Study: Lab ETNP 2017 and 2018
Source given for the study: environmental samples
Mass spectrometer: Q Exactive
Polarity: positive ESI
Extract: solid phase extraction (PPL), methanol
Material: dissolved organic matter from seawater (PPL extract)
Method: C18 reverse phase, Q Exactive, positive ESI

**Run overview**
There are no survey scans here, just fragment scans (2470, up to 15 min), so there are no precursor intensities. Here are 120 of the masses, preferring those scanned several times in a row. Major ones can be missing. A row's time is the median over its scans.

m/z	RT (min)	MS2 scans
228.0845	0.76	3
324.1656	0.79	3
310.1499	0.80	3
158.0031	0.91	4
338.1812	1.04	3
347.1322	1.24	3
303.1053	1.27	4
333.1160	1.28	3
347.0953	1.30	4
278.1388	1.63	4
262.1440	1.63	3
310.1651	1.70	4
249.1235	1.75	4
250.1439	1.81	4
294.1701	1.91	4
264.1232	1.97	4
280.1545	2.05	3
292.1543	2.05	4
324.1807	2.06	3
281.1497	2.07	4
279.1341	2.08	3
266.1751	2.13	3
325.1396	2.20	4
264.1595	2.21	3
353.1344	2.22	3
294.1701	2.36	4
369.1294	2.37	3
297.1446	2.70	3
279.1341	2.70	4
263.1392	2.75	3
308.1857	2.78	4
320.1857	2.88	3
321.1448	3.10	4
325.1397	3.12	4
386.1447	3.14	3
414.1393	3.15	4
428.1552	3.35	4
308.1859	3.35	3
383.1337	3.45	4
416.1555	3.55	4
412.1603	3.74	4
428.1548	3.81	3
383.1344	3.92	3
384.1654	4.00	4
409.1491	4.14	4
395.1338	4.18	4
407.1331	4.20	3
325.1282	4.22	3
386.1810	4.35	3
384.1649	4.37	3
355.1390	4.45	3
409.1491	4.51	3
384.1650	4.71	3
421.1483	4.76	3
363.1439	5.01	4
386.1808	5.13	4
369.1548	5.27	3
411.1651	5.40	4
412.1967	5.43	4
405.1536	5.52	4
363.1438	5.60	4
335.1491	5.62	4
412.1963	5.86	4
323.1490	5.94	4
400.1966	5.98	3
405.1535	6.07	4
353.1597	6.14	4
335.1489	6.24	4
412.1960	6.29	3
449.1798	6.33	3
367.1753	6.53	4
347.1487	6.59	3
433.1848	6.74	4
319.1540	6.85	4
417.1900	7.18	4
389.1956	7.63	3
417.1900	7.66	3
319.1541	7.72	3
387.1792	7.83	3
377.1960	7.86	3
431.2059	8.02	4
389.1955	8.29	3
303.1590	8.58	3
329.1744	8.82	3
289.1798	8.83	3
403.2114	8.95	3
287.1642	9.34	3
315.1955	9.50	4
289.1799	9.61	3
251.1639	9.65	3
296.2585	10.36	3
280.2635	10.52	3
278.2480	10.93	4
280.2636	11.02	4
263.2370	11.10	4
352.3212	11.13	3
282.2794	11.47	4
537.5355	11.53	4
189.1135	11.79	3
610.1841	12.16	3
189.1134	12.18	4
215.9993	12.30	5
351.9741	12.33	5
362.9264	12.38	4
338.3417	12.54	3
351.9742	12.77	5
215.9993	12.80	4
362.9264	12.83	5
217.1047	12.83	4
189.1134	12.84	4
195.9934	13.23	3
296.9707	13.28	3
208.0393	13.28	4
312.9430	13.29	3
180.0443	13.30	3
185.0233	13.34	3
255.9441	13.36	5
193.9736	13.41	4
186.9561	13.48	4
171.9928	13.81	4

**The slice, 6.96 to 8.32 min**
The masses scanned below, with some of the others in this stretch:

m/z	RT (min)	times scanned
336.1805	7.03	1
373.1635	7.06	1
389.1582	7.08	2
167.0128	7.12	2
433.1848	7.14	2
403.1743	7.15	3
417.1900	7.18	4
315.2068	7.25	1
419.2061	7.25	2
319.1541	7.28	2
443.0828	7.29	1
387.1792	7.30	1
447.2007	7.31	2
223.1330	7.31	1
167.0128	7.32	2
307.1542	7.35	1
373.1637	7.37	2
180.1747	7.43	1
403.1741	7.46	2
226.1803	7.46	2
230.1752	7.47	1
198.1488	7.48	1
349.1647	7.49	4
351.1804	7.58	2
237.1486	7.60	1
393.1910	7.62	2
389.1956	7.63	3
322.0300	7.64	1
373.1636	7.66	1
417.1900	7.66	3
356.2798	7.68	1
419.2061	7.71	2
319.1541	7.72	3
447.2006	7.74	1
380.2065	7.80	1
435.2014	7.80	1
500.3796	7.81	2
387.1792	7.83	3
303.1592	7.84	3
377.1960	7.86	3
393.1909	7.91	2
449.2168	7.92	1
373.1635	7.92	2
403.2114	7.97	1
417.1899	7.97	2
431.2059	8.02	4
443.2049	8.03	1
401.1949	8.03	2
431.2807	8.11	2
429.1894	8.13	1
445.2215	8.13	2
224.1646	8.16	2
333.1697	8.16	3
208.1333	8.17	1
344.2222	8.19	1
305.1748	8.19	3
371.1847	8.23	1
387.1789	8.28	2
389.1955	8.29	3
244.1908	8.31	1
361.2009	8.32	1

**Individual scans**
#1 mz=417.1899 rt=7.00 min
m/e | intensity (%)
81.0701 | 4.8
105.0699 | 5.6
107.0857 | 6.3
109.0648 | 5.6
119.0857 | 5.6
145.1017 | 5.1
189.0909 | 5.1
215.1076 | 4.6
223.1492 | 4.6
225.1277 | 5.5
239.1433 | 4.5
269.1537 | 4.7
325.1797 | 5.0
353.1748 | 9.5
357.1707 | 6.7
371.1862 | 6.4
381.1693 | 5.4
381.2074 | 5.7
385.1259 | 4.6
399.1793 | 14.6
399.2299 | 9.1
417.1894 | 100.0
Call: Composition C23H29O7+; not identified further. This scan alone may not settle the call.
Peaks: 81.0701 = C6H9+; 105.0699 = C8H9+; 107.0857 = C8H11+; 109.0648 = C7H9O+; 119.0857 = C9H11+; 145.1017 = C11H13+; 189.0909 = C12H13O2+; 215.1076 = C14H15O2+; 223.1492 = C17H19+; 225.1277 = C16H17O+; 239.1433 = C17H19O+; 269.1537 = C18H21O2+; 325.1797 = C21H25O3+; 353.1748 = C22H25O4+; 357.1707 = C21H25O5+; 371.1862 = C22H27O5+; 381.1693 = C23H25O5+; 417.1894 = precursor

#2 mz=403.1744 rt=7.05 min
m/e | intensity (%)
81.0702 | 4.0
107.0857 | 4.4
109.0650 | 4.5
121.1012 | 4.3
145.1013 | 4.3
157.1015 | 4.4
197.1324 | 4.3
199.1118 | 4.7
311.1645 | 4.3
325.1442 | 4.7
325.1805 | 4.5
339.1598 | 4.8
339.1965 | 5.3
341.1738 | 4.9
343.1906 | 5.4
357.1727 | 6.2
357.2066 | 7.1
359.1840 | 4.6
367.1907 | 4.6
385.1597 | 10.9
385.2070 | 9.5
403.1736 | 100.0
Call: Composition C22H27O7+; not identified further. This scan alone may not settle the call.
Peaks: 81.0702 = C6H9+; 107.0857 = C8H11+; 109.0650 = C7H9O+; 121.1012 = C9H13+; 145.1013 = C11H13+; 157.1015 = C12H13+; 197.1324 = C15H17+; 199.1118 = C14H15O+; 311.1645 = C20H23O3+; 325.1442 = C20H21O4+; 325.1805 = C21H25O3+; 339.1598 = C21H23O4+; 403.1736 = precursor

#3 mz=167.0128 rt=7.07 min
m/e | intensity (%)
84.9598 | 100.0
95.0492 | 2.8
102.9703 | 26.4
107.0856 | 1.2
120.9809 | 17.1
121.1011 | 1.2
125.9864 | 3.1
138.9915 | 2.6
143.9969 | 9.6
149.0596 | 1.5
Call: Likely inorganic or metal-containing ion.

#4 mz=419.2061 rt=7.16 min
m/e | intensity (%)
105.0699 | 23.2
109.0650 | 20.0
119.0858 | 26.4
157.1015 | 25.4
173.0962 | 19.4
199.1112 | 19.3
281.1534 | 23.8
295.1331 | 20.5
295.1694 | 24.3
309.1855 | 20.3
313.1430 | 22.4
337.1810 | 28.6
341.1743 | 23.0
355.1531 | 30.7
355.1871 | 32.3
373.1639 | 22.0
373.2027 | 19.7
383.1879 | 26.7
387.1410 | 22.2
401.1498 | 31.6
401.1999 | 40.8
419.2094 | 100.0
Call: Composition C23H31O7+; not identified further.
Peaks: 105.0699 = C8H9+; 109.0650 = C7H9O+; 119.0858 = C9H11+; 157.1015 = C12H13+; 173.0962 = C12H13O+; 199.1112 = C14H15O+; 281.1534 = C19H21O2+; 295.1694 = C20H23O2+; 309.1855 = C21H25O2+; 313.1430 = C19H21O4+; 337.1810 = C22H25O3+; 341.1743 = C21H25O4+; 373.1639 = C21H25O6+; 419.2094 = precursor

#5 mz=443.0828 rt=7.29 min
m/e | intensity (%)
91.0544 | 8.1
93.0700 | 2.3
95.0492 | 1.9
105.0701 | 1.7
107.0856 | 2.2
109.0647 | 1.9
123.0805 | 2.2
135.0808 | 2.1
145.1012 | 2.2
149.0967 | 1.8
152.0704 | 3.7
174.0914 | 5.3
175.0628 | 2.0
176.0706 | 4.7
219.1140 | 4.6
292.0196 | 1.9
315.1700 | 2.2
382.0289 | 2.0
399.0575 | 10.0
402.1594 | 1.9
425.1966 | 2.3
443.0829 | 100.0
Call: Small ions: 152.0704 C8H10NO2+, 145.1012 C11H13+, 135.0808 C9H11O+, 123.0805 C8H11O+, 109.0647 C7H9O+, 107.0856 C8H11+, 105.0701 C8H9+, 95.0492 C6H7O+, 93.0700 C7H9+, 91.0544 C7H7+. Possible markers: 91.0544 (benzyl or tropylium).

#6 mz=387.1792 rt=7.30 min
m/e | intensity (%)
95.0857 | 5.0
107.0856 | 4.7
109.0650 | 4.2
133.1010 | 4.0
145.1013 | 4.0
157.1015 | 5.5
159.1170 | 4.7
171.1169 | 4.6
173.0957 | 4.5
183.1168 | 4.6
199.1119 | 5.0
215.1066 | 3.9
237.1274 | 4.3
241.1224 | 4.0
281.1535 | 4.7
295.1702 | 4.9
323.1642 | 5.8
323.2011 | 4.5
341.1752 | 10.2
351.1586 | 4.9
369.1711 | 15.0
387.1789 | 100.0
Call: Tentative composition C22H27O6+.
Peaks: 95.0857 = C7H11+; 107.0856 = C8H11+; 109.0650 = C7H9O+; 133.1010 = C10H13+; 145.1013 = C11H13+; 157.1015 = C12H13+; 159.1170 = C12H15+; 171.1169 = C13H15+; 173.0957 = C12H13O+; 183.1168 = C14H15+; 199.1119 = C14H15O+; 215.1066 = C14H15O2+; 237.1274 = C17H17O+; 241.1224 = C16H17O2+; 281.1535 = C19H21O2+; 295.1702 = C20H23O2+; 323.1642 = C21H23O3+; 341.1752 = C21H25O4+; 351.1586 = C22H23O4+; 387.1789 = precursor

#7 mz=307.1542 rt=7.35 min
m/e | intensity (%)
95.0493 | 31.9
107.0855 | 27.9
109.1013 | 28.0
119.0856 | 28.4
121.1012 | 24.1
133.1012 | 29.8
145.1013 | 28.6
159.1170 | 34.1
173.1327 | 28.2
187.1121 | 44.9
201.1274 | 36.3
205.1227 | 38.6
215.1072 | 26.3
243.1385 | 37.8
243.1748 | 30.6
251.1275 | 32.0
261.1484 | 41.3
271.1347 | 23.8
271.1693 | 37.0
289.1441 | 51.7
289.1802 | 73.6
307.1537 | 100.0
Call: Likely formula C17H22O5 ([M+H]+, ion C17H23O5+).
Peaks: 95.0493 = C6H7O+; 107.0855 = C8H11+; 109.1013 = C8H13+; 119.0856 = C9H11+; 121.1012 = C9H13+; 133.1012 = C10H13+; 145.1013 = C11H13+; 159.1170 = C12H15+; 173.1327 = C13H17+; 187.1121 = C13H15O+; 201.1274 = C14H17O+; 205.1227 = C13H17O2+; 215.1072 = C14H15O2+; 243.1385 = C16H19O2+; 251.1275 = C14H19O4+; 261.1484 = C16H21O3+; 289.1441 = C17H21O4+; 307.1537 = precursor

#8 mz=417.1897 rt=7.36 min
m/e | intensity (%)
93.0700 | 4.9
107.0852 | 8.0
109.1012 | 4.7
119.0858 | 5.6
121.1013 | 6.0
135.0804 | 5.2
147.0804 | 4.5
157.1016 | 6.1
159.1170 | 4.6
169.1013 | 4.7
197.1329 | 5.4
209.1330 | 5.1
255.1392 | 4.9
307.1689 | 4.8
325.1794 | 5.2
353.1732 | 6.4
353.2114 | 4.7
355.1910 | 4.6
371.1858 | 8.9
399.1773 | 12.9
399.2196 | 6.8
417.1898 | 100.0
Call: Composition C23H29O7+; not identified further. This scan alone may not settle the call.
Peaks: 93.0700 = C7H9+; 107.0852 = C8H11+; 109.1012 = C8H13+; 119.0858 = C9H11+; 121.1013 = C9H13+; 135.0804 = C9H11O+; 147.0804 = C10H11O+; 157.1016 = C12H13+; 159.1170 = C12H15+; 169.1013 = C13H13+; 197.1329 = C15H17+; 209.1330 = C16H17+; 307.1689 = C21H23O2+; 325.1794 = C21H25O3+; 355.1910 = C22H27O4+; 371.1858 = C22H27O5+; 417.1898 = precursor

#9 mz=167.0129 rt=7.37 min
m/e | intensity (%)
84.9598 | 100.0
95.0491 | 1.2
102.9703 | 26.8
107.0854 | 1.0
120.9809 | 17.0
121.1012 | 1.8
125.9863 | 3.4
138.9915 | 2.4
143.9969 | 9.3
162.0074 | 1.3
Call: Likely inorganic or metal-containing ion.

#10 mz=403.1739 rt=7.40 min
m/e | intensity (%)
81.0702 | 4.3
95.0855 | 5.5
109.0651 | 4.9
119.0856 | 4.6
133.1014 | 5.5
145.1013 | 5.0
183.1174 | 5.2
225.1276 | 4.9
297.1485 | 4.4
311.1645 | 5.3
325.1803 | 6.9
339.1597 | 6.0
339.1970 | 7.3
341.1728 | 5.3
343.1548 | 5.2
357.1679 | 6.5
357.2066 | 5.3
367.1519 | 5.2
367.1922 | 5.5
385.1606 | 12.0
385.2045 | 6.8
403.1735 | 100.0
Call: Tentative composition C22H27O7+. This scan alone may not settle the call.
Peaks: 81.0702 = C6H9+; 95.0855 = C7H11+; 109.0651 = C7H9O+; 119.0856 = C9H11+; 133.1014 = C10H13+; 145.1013 = C11H13+; 183.1174 = C14H15+; 225.1276 = C16H17O+; 297.1485 = C19H21O3+; 311.1645 = C20H23O3+; 325.1803 = C21H25O3+; 339.1597 = C21H23O4+; 343.1548 = C20H23O5+; 403.1735 = precursor

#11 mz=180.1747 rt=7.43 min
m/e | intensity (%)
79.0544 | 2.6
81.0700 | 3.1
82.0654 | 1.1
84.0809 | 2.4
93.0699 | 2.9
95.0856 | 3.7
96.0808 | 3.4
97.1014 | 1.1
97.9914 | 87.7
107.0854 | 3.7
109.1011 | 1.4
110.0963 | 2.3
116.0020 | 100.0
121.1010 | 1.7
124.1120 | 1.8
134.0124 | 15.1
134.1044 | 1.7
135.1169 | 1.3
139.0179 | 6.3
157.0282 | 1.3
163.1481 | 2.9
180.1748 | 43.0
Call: Composition C12H22N+; not identified further. This scan alone may not settle the call. Much of the strong signal is not assigned to this ion.

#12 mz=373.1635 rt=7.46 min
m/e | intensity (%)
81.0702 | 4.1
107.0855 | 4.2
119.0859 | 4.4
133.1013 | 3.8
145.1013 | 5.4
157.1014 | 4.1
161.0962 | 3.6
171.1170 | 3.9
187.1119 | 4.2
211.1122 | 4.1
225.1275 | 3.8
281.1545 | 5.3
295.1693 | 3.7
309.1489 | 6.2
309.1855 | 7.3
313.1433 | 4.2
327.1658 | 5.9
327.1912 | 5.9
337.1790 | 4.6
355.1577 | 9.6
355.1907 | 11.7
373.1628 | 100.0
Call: Tentative composition C19H26NaO6+.
Peaks: 81.0702 = C6H9+; 107.0855 = C8H11+; 119.0859 = C9H11+; 133.1013 = C10H13+; 145.1013 = C11H13+; 157.1014 = C12H13+; 161.0962 = C11H13O+; 171.1170 = C13H15+; 187.1119 = C13H15O+; 211.1122 = C15H15O+; 225.1275 = C16H17O+; 281.1545 = C19H21O2+; 313.1433 = C19H21O4+; 373.1628 = precursor

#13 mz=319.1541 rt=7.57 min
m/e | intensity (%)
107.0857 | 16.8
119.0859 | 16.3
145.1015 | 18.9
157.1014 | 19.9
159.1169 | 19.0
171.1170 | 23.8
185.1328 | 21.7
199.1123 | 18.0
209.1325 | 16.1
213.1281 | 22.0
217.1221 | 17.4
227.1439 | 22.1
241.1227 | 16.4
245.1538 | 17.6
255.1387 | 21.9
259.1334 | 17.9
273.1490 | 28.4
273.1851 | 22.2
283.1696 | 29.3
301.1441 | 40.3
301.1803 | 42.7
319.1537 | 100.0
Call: Composition C18H23O5+; not identified further.
Peaks: 107.0857 = C8H11+; 119.0859 = C9H11+; 145.1015 = C11H13+; 157.1014 = C12H13+; 159.1169 = C12H15+; 171.1170 = C13H15+; 185.1328 = C14H17+; 199.1123 = C14H15O+; 209.1325 = C16H17+; 213.1281 = C15H17O+; 217.1221 = C14H17O2+; 227.1439 = C16H19O+; 241.1227 = C16H17O2+; 245.1538 = C16H21O2+; 255.1387 = C17H19O2+; 259.1334 = C16H19O3+; 273.1490 = C17H21O3+; 301.1441 = C18H21O4+; 319.1537 = precursor

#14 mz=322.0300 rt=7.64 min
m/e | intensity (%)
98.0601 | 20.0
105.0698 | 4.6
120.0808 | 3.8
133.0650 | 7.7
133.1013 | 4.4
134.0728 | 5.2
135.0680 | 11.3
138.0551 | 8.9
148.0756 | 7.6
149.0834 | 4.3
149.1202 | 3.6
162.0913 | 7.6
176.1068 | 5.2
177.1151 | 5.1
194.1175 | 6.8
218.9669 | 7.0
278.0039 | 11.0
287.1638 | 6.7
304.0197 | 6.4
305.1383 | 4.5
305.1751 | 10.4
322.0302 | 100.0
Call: Losses from the precursor: H2O to 304.0197. Small ions: 120.0808 C8H10N+, 105.0698 C8H9+, 98.0601 C5H8NO+. Possible markers: 120.0808 (phenylalanine immonium). Candidate ion formulas, none certain: C15H13ClNO3S+ 0.43.

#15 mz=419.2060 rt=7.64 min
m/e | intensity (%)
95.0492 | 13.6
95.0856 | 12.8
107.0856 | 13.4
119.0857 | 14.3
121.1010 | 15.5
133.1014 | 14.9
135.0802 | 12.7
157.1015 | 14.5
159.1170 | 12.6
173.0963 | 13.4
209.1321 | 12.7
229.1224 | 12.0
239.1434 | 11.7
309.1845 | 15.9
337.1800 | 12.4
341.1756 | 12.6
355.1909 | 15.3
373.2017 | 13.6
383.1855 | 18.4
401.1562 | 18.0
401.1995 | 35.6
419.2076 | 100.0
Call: Tentative composition C23H31O7+.
Peaks: 95.0492 = C6H7O+; 95.0856 = C7H11+; 107.0856 = C8H11+; 119.0857 = C9H11+; 121.1010 = C9H13+; 133.1014 = C10H13+; 135.0802 = C9H11O+; 157.1015 = C12H13+; 159.1170 = C12H15+; 173.0963 = C12H13O+; 209.1321 = C16H17+; 229.1224 = C15H17O2+; 239.1434 = C17H19O+; 309.1845 = C21H25O2+; 337.1800 = C22H25O3+; 341.1756 = C21H25O4+; 355.1909 = C22H27O4+; 373.2017 = C22H29O5+; 383.1855 = C23H27O5+; 419.2076 = precursor

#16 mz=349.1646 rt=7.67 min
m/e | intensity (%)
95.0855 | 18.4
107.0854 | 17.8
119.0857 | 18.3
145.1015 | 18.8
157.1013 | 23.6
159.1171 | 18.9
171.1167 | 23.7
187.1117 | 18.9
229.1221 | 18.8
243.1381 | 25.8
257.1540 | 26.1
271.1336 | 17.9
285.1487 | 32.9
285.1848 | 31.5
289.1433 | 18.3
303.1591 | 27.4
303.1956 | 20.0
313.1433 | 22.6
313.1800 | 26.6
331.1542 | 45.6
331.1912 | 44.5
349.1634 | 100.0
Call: Likely formula C19H24O6 ([M+H]+, ion C19H25O6+).
Peaks: 95.0855 = C7H11+; 107.0854 = C8H11+; 119.0857 = C9H11+; 145.1015 = C11H13+; 157.1013 = C12H13+; 159.1171 = C12H15+; 171.1167 = C13H15+; 187.1117 = C13H15O+; 229.1221 = C15H17O2+; 243.1381 = C16H19O2+; 257.1540 = C17H21O2+; 271.1336 = C17H19O3+; 285.1487 = C18H21O3+; 289.1433 = C17H21O4+; 303.1591 = C18H23O4+; 313.1433 = C19H21O4+; 331.1542 = C19H23O5+; 349.1634 = precursor

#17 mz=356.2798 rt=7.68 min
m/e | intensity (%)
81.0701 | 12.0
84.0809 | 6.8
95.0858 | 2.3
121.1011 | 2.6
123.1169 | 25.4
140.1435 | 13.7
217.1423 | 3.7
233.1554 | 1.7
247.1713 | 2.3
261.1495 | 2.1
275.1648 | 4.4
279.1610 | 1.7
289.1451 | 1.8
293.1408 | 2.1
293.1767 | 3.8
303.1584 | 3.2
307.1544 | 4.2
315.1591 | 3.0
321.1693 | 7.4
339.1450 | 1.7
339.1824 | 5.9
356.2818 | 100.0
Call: Likely formula C20H37NO4 ([M+H]+, ion C20H38NO4+). This scan alone may not settle the call.
Peaks: 81.0701 = C6H9+; 84.0809 = C5H10N+; 95.0858 = C7H11+; 121.1011 = C9H13+; 123.1169 = C9H15+; 140.1435 = C9H18N+; 356.2818 = precursor
Structure candidates for C20H37NO4 [M+H]+, most likely first: COC(=O)CCCCCCCCC(=O)OC1CC(C)(C)NC(C)(C)C1 (in silico) 0.18; other 0.82

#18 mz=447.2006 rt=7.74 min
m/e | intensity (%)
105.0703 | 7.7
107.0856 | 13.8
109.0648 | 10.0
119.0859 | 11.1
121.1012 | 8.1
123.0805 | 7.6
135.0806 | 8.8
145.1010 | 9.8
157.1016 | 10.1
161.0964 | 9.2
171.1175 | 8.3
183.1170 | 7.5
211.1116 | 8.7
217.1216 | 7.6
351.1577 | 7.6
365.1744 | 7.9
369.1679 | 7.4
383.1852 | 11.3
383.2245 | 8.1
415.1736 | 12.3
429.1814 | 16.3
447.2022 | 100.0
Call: Likely formula C24H30O8 ([M+H]+, ion C24H31O8+). This scan alone may not settle the call.
Peaks: 105.0703 = C8H9+; 107.0856 = C8H11+; 109.0648 = C7H9O+; 119.0859 = C9H11+; 121.1012 = C9H13+; 123.0805 = C8H11O+; 135.0806 = C9H11O+; 145.1010 = C11H13+; 157.1016 = C12H13+; 161.0964 = C11H13O+; 171.1175 = C13H15+; 183.1170 = C14H15+; 211.1116 = C15H15O+; 217.1216 = C14H17O2+; 365.1744 = C23H25O4+; 383.1852 = C23H27O5+; 447.2022 = precursor

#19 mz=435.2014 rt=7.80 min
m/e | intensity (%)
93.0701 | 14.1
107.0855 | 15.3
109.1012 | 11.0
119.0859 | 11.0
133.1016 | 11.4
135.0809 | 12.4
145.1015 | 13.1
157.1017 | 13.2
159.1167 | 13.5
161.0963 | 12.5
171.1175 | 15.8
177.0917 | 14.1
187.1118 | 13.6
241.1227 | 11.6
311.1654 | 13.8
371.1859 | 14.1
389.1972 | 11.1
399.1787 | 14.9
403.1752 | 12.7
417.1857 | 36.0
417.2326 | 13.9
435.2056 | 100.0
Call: Losses from the precursor: CH4O to 403.1752, CH2O2 to 389.1972, CH2O2 + H2O to 371.1859. Small ions: 159.1167 C12H15+, 157.1017 C12H13+, 145.1015 C11H13+, 135.0809 C9H11O+, 133.1016 C10H13+, 119.0859 C9H11+, 109.1012 C8H13+, 107.0855 C8H11+, 93.0701 C7H9+.

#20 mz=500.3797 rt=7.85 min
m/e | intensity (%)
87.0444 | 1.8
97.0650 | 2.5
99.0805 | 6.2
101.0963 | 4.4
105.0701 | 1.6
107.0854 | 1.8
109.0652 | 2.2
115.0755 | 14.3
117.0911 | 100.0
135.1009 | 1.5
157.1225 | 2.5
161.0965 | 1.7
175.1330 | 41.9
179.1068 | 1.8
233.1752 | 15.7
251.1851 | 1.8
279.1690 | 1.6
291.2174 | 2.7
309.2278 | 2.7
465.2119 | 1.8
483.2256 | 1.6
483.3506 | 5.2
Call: [M+NH4]+ of C24H50O9, probably PPG (8), CC(O)COC(C)COC(C)COC(C)COC(C)COC(C)COC(C)COC(C)CO.
Peaks: 99.0805 = C6H11O+; 101.0963 = C6H13O+; 115.0755 = C6H11O2+; 117.0911 = C6H13O2+; 175.1330 = C9H19O3+; 233.1752 = C12H25O4+
Structure candidates for C24H50O9 [M+NH4]+, most likely first: PPG (8), CC(O)COC(C)COC(C)COC(C)COC(C)COC(C)COC(C)COC(C)CO 0.76; OCCCOCCCOCCCOCCCOCCCOCCCOCCCOCCCO 0.05; CC(O)COC(C)COC(C)COC(C)COCC(C)OCC(C)OCC(C)OCC(C)O 0.04; other 0.15

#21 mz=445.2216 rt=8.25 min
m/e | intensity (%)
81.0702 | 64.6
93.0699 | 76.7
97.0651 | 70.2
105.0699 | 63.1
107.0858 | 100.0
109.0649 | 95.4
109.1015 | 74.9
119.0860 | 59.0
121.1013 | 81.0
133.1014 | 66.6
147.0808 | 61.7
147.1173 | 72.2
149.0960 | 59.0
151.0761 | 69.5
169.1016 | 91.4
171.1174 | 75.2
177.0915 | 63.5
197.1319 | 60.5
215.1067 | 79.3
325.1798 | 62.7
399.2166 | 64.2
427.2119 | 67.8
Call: Composition C25H33O7+; not identified further.
Peaks: 81.0702 = C6H9+; 93.0699 = C7H9+; 97.0651 = C6H9O+; 105.0699 = C8H9+; 107.0858 = C8H11+; 109.0649 = C7H9O+; 109.1015 = C8H13+; 119.0860 = C9H11+; 121.1013 = C9H13+; 133.1014 = C10H13+; 147.0808 = C10H11O+; 147.1173 = C11H15+; 149.0960 = C10H13O+; 151.0761 = C9H11O2+; 169.1016 = C13H13+; 171.1174 = C13H15+; 177.0915 = C11H13O2+; 197.1319 = C15H17+; 215.1067 = C14H15O2+; 325.1798 = C21H25O3+; 399.2166 = C24H31O5+; 427.2119 = C25H31O6+
Structure candidates for C25H32O7 [M+H]+, most likely first: CC12OC3CC(O1)C1(C=O)C4CCC5(C)C(C6=CC(=O)OC6)CCC5(O)C4CCC1(C3)O2 0.07; Andibenin A, CC12CC34CCC5(C=CC(=O)OC5(C)C)C(C)(O)C3CC(C)(C1=O)C41COC(=O)C1C2O 0.07; Insuetolide B, CC1(C)OC(=O)C=CC2(C)C1CCC13CC4(C)C(=O)C(C)(CC12)C1(COC(=O)C1C4O)O3 0.05; Brasilianoid K, C=C1C2(C)CC3C4(C)C=CC(=O)OC(C)(C)C4CCC3(C)C13C(=O)OC(C)C3(O)C(=O)O2 0.03; other 0.78

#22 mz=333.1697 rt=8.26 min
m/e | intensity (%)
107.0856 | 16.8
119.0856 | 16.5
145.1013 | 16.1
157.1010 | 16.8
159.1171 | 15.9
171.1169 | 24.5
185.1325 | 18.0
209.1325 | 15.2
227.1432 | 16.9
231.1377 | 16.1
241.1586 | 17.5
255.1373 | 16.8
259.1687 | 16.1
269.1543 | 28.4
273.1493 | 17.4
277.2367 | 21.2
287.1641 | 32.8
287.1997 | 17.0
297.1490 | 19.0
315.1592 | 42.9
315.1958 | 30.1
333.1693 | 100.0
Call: Composition C19H25O5+; not identified further.
Peaks: 107.0856 = C8H11+; 119.0856 = C9H11+; 145.1013 = C11H13+; 157.1010 = C12H13+; 159.1171 = C12H15+; 171.1169 = C13H15+; 185.1325 = C14H17+; 209.1325 = C16H17+; 227.1432 = C16H19O+; 231.1377 = C15H19O2+; 241.1586 = C17H21O+; 255.1373 = C17H19O2+; 259.1687 = C17H23O2+; 269.1543 = C18H21O2+; 273.1493 = C17H21O3+; 287.1641 = C18H23O3+; 297.1490 = C19H21O3+; 315.1592 = C19H23O4+; 333.1693 = precursor

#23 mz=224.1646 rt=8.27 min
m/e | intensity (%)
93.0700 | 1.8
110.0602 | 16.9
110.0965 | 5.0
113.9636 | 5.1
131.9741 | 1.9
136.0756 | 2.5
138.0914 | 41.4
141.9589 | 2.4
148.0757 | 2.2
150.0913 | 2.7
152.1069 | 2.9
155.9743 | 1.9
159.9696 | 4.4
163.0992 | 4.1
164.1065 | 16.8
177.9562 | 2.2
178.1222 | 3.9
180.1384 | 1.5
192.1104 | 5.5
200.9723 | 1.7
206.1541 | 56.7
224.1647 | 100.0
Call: Composition C13H22NO2+; not identified further.
Peaks: 110.0602 = C6H8NO+; 110.0965 = C7H12N+; 136.0756 = C8H10NO+; 138.0914 = C8H12NO+; 150.0913 = C9H12NO+; 152.1069 = C9H14NO+; 164.1065 = C10H14NO+; 178.1222 = C11H16NO+; 206.1541 = C13H20NO+; 224.1647 = precursor

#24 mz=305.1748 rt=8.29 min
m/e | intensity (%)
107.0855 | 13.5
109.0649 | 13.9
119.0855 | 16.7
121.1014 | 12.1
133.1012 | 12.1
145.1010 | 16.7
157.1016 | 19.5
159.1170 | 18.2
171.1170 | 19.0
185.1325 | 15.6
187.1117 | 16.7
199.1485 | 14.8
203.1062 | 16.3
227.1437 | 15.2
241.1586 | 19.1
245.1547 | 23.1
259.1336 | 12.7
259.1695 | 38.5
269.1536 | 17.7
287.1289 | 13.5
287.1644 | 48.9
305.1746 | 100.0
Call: Composition C18H25O4+; not identified further.
Peaks: 107.0855 = C8H11+; 109.0649 = C7H9O+; 119.0855 = C9H11+; 121.1014 = C9H13+; 133.1012 = C10H13+; 145.1010 = C11H13+; 157.1016 = C12H13+; 159.1170 = C12H15+; 171.1170 = C13H15+; 185.1325 = C14H17+; 187.1117 = C13H15O+; 199.1485 = C15H19+; 203.1062 = C13H15O2+; 227.1437 = C16H19O+; 241.1586 = C17H21O+; 245.1547 = C16H21O2+; 259.1336 = C16H19O3+; 259.1695 = C17H23O2+; 269.1536 = C18H21O2+; 287.1644 = C18H23O3+; 305.1746 = precursor

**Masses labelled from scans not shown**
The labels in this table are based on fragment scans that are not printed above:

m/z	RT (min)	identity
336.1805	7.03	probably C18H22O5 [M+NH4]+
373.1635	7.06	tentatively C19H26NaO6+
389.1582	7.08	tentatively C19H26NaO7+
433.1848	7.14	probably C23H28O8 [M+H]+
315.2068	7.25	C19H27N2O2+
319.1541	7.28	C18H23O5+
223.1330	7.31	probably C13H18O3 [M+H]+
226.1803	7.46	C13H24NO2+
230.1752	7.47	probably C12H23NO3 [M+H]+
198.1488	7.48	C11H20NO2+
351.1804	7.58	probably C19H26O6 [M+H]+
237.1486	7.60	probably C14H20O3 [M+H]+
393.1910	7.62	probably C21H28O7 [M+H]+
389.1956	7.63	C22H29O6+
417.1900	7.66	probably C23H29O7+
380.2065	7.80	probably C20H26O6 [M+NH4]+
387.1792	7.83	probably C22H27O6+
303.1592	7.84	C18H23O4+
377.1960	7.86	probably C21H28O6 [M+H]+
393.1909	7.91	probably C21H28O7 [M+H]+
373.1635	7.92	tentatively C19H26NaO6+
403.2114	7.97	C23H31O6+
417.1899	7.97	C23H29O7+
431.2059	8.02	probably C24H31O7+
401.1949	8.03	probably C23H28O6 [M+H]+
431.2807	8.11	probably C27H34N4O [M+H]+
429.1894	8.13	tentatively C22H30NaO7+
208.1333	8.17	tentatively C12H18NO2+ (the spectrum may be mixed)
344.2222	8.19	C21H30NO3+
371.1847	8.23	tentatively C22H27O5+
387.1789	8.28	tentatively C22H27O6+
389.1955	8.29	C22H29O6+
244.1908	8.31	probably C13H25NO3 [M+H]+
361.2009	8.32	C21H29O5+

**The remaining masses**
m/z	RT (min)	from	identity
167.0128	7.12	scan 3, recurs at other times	probably an inorganic or metal-containing ion (perhaps background, or a peak's tail)
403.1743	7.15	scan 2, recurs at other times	probably C22H27O7+ (perhaps background, or a peak's tail)
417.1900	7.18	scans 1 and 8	probably C23H29O7+
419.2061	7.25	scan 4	C23H31O7+
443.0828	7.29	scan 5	unknown
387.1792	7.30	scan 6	tentatively C22H27O6+
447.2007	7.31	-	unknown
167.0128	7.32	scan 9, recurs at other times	probably an inorganic or metal-containing ion (perhaps background, or a peak's tail)
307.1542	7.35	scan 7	probably C17H22O5 [M+H]+
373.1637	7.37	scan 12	tentatively C19H26NaO6+
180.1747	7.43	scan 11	probably C12H22N+ (the spectrum may be mixed)
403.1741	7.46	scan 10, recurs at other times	tentatively C22H27O7+ (perhaps background, or a peak's tail)
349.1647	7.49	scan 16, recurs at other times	probably C19H24O6 [M+H]+ (perhaps background, or a peak's tail)
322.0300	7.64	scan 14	unknown
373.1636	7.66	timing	probably [M+Na]+ of the molecule that gives 351.1804 (C19H26O6)
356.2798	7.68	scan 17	probably C20H37NO4 [M+H]+
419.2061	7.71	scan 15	tentatively C23H31O7+
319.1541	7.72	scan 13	C18H23O5+
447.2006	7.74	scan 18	probably C24H30O8 [M+H]+
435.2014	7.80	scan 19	unknown
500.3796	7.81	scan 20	likely PPG (8), C24H50O9 [M+NH4]+, usually a lab contaminant
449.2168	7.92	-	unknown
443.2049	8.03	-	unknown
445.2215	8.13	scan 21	C25H33O7+
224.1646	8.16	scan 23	C13H22NO2+
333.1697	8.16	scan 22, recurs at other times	C19H25O5+ (perhaps background, or a peak's tail)
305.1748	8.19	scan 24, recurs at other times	C18H25O4+ (perhaps background, or a peak's tail)

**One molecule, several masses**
- At 7.58 min, 2 masses probably come from one molecule, C19H26O6: 351.1804 [M+H]+ and 373.1636 [M+Na]+.